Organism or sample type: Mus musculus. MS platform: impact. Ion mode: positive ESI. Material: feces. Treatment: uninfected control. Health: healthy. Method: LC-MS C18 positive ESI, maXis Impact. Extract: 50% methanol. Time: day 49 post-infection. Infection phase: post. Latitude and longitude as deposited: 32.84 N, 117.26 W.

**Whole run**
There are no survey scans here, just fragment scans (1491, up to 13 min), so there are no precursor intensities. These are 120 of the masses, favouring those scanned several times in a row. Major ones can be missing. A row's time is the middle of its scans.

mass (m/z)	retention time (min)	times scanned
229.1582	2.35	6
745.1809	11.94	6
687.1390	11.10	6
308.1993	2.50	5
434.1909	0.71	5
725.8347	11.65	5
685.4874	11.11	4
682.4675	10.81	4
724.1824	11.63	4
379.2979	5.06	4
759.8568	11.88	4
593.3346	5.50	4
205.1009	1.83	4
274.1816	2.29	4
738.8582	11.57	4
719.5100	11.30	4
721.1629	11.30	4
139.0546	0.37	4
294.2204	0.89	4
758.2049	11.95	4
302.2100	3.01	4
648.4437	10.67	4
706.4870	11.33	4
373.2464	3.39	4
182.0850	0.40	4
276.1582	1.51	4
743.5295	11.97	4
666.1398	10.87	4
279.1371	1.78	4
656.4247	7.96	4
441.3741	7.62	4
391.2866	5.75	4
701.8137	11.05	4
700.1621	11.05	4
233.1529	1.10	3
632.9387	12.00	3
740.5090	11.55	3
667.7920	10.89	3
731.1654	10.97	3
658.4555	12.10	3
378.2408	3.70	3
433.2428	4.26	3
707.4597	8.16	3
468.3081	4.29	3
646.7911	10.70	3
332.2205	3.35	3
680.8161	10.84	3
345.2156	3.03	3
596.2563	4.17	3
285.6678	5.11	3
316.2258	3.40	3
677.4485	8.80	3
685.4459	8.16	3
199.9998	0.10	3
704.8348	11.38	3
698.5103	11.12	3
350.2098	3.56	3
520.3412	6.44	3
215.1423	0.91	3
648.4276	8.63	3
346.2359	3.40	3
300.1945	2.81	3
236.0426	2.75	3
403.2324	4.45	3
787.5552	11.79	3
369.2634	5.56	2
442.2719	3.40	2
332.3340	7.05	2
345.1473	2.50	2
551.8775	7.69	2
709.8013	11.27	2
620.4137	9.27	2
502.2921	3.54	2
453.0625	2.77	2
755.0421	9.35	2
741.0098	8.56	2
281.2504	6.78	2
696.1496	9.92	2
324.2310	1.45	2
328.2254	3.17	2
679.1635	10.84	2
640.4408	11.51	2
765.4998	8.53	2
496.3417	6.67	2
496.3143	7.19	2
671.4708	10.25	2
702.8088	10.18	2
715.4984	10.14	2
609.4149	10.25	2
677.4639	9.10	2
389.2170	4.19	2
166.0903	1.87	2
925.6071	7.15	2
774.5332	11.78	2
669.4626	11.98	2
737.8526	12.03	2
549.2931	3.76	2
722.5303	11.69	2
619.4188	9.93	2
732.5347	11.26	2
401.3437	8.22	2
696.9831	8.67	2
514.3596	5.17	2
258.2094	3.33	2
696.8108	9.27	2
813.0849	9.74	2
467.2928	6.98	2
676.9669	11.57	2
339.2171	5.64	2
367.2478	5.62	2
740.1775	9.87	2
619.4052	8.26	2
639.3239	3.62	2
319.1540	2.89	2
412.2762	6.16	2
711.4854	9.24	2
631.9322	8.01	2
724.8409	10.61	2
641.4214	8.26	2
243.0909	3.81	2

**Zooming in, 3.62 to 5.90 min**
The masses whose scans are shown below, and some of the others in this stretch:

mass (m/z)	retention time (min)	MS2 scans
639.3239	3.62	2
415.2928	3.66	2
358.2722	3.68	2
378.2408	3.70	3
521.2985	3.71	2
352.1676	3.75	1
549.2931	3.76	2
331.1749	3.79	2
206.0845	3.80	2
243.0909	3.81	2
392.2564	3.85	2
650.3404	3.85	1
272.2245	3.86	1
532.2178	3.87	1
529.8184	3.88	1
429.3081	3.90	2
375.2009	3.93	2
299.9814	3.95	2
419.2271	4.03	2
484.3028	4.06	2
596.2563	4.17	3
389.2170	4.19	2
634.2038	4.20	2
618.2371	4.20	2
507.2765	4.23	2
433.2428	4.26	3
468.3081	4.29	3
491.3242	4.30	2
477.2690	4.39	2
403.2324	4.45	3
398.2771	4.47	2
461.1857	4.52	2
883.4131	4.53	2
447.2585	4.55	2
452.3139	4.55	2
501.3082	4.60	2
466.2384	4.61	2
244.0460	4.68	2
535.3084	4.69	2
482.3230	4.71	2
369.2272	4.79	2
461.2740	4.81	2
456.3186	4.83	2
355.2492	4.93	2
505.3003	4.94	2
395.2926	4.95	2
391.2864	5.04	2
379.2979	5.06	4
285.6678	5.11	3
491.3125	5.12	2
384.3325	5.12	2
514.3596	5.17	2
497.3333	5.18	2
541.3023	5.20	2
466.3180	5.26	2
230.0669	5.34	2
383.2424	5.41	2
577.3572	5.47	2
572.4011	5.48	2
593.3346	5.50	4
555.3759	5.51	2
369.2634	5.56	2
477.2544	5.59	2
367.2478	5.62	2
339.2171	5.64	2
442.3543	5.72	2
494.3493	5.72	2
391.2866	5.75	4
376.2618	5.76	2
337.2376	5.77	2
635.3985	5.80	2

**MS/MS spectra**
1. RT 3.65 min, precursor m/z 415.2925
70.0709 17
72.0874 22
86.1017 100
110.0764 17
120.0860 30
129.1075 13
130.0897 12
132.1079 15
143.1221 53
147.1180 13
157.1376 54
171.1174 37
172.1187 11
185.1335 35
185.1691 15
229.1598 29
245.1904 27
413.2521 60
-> Tentative composition C20H39N4O5+. Some main peaks are unassigned, so the spectrum may be mixed.

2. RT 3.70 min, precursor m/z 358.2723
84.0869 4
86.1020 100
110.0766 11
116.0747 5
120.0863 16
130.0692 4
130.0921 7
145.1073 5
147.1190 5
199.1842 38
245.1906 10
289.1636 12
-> Tentative composition C18H36N3O4+. Some main peaks are unassigned, so the spectrum may be mixed.

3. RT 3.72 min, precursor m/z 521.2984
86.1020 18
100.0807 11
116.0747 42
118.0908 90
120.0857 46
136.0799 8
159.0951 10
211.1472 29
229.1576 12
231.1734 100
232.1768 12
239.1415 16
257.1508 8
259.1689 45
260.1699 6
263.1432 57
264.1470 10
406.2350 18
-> Tentative composition C26H41N4O7+.

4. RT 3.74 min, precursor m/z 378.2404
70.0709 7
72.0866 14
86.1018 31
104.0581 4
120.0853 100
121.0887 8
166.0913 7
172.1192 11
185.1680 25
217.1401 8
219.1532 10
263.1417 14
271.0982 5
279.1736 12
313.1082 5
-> Composition C20H32N3O4+; not identified further. This scan alone may not settle the call. Some main peaks are unassigned, so the spectrum may be mixed.

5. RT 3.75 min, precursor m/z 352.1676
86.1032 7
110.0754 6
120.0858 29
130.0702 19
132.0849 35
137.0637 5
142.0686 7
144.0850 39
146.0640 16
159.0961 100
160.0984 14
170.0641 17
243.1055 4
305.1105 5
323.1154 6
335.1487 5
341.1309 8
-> Likely Trp-Phe, NC(Cc1c[nH]c2ccccc12)C(=O)NC(Cc1ccccc1)C(=O)O or a close isomer (C20H21N3O3, [M+H]+). Some main peaks are unassigned, so the spectrum may be mixed.

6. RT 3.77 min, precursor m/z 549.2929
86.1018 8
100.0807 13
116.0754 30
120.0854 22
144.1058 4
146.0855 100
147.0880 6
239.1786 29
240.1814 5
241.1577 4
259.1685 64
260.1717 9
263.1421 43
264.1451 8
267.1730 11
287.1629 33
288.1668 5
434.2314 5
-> Tentative composition C27H41N4O8+.
Assigned peaks:
  146.0855 C9H10N2+•
  239.1786 C13H23N2O2+
  241.1577 C12H21N2O3+
  259.1685 C12H23N2O4+
  263.1421 C14H19N2O3+
  267.1730 C14H23N2O3+
  287.1629 C13H23N2O5+
  434.2314 C22H32N3O6+

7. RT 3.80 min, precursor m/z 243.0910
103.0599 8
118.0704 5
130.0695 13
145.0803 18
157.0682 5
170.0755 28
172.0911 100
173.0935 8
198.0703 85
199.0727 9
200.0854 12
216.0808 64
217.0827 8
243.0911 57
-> Tentative composition C12H11N4O2+. This scan alone may not settle the call. Some main peaks are unassigned, so the spectrum may be mixed.

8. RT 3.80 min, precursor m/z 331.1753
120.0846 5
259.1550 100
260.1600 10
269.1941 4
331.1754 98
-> Formula candidates: C20H27O2S+, score 0.11.

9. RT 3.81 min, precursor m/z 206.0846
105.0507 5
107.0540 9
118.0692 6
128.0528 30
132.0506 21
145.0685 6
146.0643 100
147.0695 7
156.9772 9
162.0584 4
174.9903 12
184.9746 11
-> Tentative composition C11H12NO3+. Some main peaks are unassigned, so the spectrum may be mixed.

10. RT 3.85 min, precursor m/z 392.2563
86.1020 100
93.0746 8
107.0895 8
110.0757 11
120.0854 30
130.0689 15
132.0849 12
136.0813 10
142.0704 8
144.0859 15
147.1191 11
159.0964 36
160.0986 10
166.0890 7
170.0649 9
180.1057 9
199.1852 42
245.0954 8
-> Likely formula C21H33N3O4 ([M+H]+, ion C21H34N3O4+). Some main peaks are unassigned, so the spectrum may be mixed.

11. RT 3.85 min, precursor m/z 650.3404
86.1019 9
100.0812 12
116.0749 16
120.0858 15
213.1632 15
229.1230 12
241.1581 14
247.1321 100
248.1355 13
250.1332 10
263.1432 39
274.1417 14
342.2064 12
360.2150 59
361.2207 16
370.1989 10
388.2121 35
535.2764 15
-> Likely formula C31H47N5O10 ([M+H]+, ion C31H48N5O10+). Class: Carboxylic acids and derivatives.
Assigned peaks:
  229.1230 C15H17O2+
  241.1581 C15H19N3+•
  247.1321 C10H19N2O5+
  274.1417 C11H20N3O5+
  360.2150 C16H30N3O6+
  370.1989 C17H28N3O6+
  535.2764 C26H39N4O8+

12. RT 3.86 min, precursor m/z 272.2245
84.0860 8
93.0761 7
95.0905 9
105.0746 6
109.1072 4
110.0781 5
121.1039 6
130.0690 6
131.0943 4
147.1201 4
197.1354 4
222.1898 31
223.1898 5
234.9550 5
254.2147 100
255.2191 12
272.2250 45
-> Likely formula C15H29NO3 ([M+H]+, ion C15H30NO3+). This scan alone may not settle the call.
Assigned peaks:
  254.2147 C15H28NO2+
  272.2250 C15H30NO3+ precursor
Candidates for C15H29NO3 [M+H]+, with the chance of each:
  COC(=O)CCCCCCCC1CCC(O)C(C)N1 (43%)
  none of these (57%)

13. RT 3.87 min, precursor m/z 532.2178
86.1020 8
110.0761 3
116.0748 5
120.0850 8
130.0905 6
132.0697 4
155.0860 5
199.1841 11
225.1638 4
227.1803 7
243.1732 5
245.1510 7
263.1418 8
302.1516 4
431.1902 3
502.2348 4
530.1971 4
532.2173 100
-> No annotation.

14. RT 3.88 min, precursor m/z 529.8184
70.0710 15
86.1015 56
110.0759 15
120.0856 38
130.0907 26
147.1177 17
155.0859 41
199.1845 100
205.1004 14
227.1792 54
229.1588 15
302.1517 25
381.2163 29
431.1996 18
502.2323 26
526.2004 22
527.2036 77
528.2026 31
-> Unknown.

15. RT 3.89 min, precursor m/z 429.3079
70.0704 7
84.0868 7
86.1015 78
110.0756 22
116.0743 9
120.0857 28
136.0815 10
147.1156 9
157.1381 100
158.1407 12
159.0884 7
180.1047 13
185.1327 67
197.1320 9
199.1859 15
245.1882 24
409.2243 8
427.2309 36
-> Likely formula C21H40N4O5 ([M+H]+, ion C21H41N4O5+). Some main peaks are unassigned, so the spectrum may be mixed.

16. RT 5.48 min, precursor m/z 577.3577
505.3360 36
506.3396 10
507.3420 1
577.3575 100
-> Likely formula C27H54O11 ([M+Na]+, ion C27H54NaO11+). Class: Organooxygen compounds. Another ion of the same compound would help confirm this.
Assigned peaks:
  505.3360 C24H50NaO9+
  577.3575 C27H54NaO11+ precursor

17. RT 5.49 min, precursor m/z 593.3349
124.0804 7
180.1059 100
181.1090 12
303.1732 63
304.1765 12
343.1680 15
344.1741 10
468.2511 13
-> Comes out with scan 16, and together they fit one molecule, C27H54O11, as [M+Na]+ there and [M+K]+ here. From this scan alone: Composition C33H45N4O6+; not identified further.

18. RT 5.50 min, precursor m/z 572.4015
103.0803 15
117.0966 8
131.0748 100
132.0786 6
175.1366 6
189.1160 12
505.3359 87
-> Elutes with scan 16, and the two masses fit one molecule, C27H54O11, as [M+Na]+ there and [M+NH4]+ here. So this ion is probably C27H58NO11+.
Assigned peaks:
  189.1160 C12H15NO+•

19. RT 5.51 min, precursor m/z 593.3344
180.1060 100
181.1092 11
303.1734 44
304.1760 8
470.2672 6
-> Appears at about the same time as scan 16, and the two masses fit one molecule, C27H54O11, as [M+Na]+ there and [M+K]+ here. From this scan alone: Composition C33H45N4O6+; not identified further.

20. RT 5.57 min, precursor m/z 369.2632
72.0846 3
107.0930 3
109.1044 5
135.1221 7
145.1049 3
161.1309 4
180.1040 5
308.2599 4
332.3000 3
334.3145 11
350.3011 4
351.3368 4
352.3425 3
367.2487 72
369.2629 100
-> Tentative composition C21H37O5+. This scan alone may not settle the call.

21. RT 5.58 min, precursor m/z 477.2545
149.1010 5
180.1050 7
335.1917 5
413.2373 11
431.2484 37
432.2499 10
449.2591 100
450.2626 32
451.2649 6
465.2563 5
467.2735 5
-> Losses from the precursor: CO to 449.2591, CH2O2 to 431.2484, CH2O2 + H2O to 413.2373.

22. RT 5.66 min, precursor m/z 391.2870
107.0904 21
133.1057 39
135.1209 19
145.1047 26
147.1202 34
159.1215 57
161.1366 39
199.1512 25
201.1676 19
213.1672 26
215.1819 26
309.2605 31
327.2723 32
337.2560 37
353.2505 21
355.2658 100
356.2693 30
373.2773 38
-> Composition C24H39O4+; not identified further. This scan alone may not settle the call. Some main peaks are unassigned, so the spectrum may be mixed.

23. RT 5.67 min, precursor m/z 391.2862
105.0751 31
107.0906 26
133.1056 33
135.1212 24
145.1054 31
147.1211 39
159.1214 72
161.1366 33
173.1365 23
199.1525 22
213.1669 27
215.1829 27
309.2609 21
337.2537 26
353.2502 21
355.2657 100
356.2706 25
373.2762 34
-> Composition C24H39O4+; not identified further. This scan alone may not settle the call. Some main peaks are unassigned, so the spectrum may be mixed.

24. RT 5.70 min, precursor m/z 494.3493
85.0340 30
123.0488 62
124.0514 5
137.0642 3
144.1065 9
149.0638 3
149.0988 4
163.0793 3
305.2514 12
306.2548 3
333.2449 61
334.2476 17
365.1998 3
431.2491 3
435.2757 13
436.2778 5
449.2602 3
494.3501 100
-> Tentative composition C28H48NO6+. This scan alone may not settle the call.

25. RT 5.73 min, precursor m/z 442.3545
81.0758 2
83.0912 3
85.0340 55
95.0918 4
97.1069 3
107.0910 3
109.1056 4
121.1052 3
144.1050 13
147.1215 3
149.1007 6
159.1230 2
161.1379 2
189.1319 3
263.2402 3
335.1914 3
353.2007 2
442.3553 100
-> Tentative composition C25H48NO5+.

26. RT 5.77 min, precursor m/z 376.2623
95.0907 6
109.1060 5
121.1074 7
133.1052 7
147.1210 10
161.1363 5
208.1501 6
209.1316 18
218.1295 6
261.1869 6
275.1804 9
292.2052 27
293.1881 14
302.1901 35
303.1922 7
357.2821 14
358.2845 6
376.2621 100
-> Tentatively CC(C)(C)C(=O)Nc1cc(NC(=O)C(C)(C)C)cc(NC(=O)C(C)(C)C)c1 (C21H33N3O3, [M+H]+).

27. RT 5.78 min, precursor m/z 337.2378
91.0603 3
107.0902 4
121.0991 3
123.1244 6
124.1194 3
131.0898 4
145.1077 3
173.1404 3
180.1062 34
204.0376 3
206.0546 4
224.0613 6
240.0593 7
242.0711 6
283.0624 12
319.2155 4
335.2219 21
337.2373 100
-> Tentative composition C20H33O4+. This scan alone may not settle the call.

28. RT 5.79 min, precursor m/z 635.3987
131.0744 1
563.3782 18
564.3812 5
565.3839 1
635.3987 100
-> Likely formula C30H60O12 ([M+Na]+, ion C30H60NaO12+). Another ion of the same compound would help confirm this.

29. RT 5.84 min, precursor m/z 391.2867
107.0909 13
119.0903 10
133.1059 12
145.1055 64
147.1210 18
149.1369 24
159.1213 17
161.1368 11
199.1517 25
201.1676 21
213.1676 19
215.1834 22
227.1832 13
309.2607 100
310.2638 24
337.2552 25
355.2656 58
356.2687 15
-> Composition C24H39O4+; not identified further. This scan alone may not settle the call. Some main peaks are unassigned, so the spectrum may be mixed.

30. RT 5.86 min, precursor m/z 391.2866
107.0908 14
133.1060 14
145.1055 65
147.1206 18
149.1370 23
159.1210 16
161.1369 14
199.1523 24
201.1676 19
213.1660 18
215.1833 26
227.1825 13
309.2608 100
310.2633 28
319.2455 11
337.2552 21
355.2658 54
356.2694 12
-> Composition C24H39O4+; not identified further. This scan alone may not settle the call. Some main peaks are unassigned, so the spectrum may be mixed.

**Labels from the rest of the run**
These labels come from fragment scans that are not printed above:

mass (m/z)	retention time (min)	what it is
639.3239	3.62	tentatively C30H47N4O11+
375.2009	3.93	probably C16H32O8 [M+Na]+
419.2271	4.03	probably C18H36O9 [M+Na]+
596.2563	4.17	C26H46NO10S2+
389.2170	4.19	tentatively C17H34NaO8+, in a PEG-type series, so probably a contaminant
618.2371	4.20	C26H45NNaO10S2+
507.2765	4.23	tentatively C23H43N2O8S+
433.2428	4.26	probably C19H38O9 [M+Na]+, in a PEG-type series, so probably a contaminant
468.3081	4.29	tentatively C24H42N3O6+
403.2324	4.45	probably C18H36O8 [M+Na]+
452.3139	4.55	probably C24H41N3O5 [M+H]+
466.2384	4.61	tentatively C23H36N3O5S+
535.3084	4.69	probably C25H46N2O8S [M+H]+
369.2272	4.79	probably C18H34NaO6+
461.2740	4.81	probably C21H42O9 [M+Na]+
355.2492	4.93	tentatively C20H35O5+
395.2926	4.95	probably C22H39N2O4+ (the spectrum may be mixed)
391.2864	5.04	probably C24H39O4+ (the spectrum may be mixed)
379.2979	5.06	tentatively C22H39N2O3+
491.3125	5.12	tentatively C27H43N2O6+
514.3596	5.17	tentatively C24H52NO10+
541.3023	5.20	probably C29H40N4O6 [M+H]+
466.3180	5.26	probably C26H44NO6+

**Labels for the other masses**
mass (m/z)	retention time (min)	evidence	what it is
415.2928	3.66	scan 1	tentatively C20H39N4O5+ (the spectrum may be mixed)
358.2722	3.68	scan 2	tentatively C18H36N3O4+ (the spectrum may be mixed)
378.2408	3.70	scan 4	probably C20H32N3O4+ (the spectrum may be mixed)
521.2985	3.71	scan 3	tentatively C26H41N4O7+
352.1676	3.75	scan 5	likely Trp-Phe or an isomer, C20H21N3O3 [M+H]+ (the spectrum may be mixed)
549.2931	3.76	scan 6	tentatively C27H41N4O8+
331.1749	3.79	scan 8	not assigned
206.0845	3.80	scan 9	tentatively C11H12NO3+ (the spectrum may be mixed)
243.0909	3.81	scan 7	tentatively C12H11N4O2+ (the spectrum may be mixed)
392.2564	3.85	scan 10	probably C21H33N3O4 [M+H]+ (the spectrum may be mixed)
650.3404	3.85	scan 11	probably C31H47N5O10 [M+H]+
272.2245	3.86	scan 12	probably C15H29NO3 [M+H]+
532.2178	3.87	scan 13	not assigned
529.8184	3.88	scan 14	not assigned
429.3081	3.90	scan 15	probably C21H40N4O5 [M+H]+ (the spectrum may be mixed)
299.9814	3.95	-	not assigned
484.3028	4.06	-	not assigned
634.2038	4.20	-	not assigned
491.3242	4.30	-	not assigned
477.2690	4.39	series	probably a PEG-type polymer or detergent, in a series 44.026 Da apart in neutral mass
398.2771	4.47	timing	probably [M+NH4]+ of the molecule that gives 403.2324 (C18H36O8)
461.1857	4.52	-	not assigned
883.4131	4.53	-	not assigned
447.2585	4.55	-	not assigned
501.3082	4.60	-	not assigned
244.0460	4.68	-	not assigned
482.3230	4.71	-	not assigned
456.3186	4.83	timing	probably [M+NH4]+ of the molecule that gives 461.2740 (C21H42O9)
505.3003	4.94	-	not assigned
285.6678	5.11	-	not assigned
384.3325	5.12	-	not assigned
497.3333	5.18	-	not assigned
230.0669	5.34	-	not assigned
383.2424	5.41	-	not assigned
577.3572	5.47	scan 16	probably C27H54O11 [M+Na]+
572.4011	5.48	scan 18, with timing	probably [M+NH4]+ of the molecule that gives 577.3572 (C27H54O11)
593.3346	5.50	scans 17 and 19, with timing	probably C33H45N4O6+, though it may just be [M+K]+ of the molecule that gives 577.3572 (C27H54O11)
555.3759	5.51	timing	probably [M+H]+ of the molecule that gives 577.3572 (C27H54O11)
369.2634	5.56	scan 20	tentatively C21H37O5+
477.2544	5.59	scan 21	not assigned
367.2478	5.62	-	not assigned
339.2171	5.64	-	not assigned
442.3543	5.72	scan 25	tentatively C25H48NO5+
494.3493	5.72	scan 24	tentatively C28H48NO6+
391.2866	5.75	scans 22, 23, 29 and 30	probably C24H39O4+ (the spectrum may be mixed)
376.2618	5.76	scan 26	tentatively CC(C)(C)C(=O)Nc1cc(NC(=O)C(C)(C)C)cc(NC(=O)C(C)(C)C)c1, C21H33N3O3 [M+H]+, usually a lab contaminant
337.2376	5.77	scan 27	tentatively C20H33O4+
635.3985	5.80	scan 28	probably C30H60O12 [M+Na]+

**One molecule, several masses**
- At 4.45 min, 2 masses probably come from one molecule, C18H36O8: 403.2324 [M+Na]+ and 398.2771 [M+NH4]+.
- At 4.81 min, 2 masses probably come from one molecule, C21H42O9: 461.2740 [M+Na]+ and 456.3186 [M+NH4]+.
- At 5.47 min, 3 masses probably come from one molecule, C27H54O11: 577.3572 [M+Na]+, 555.3759 [M+H]+ and 572.4011 [M+NH4]+.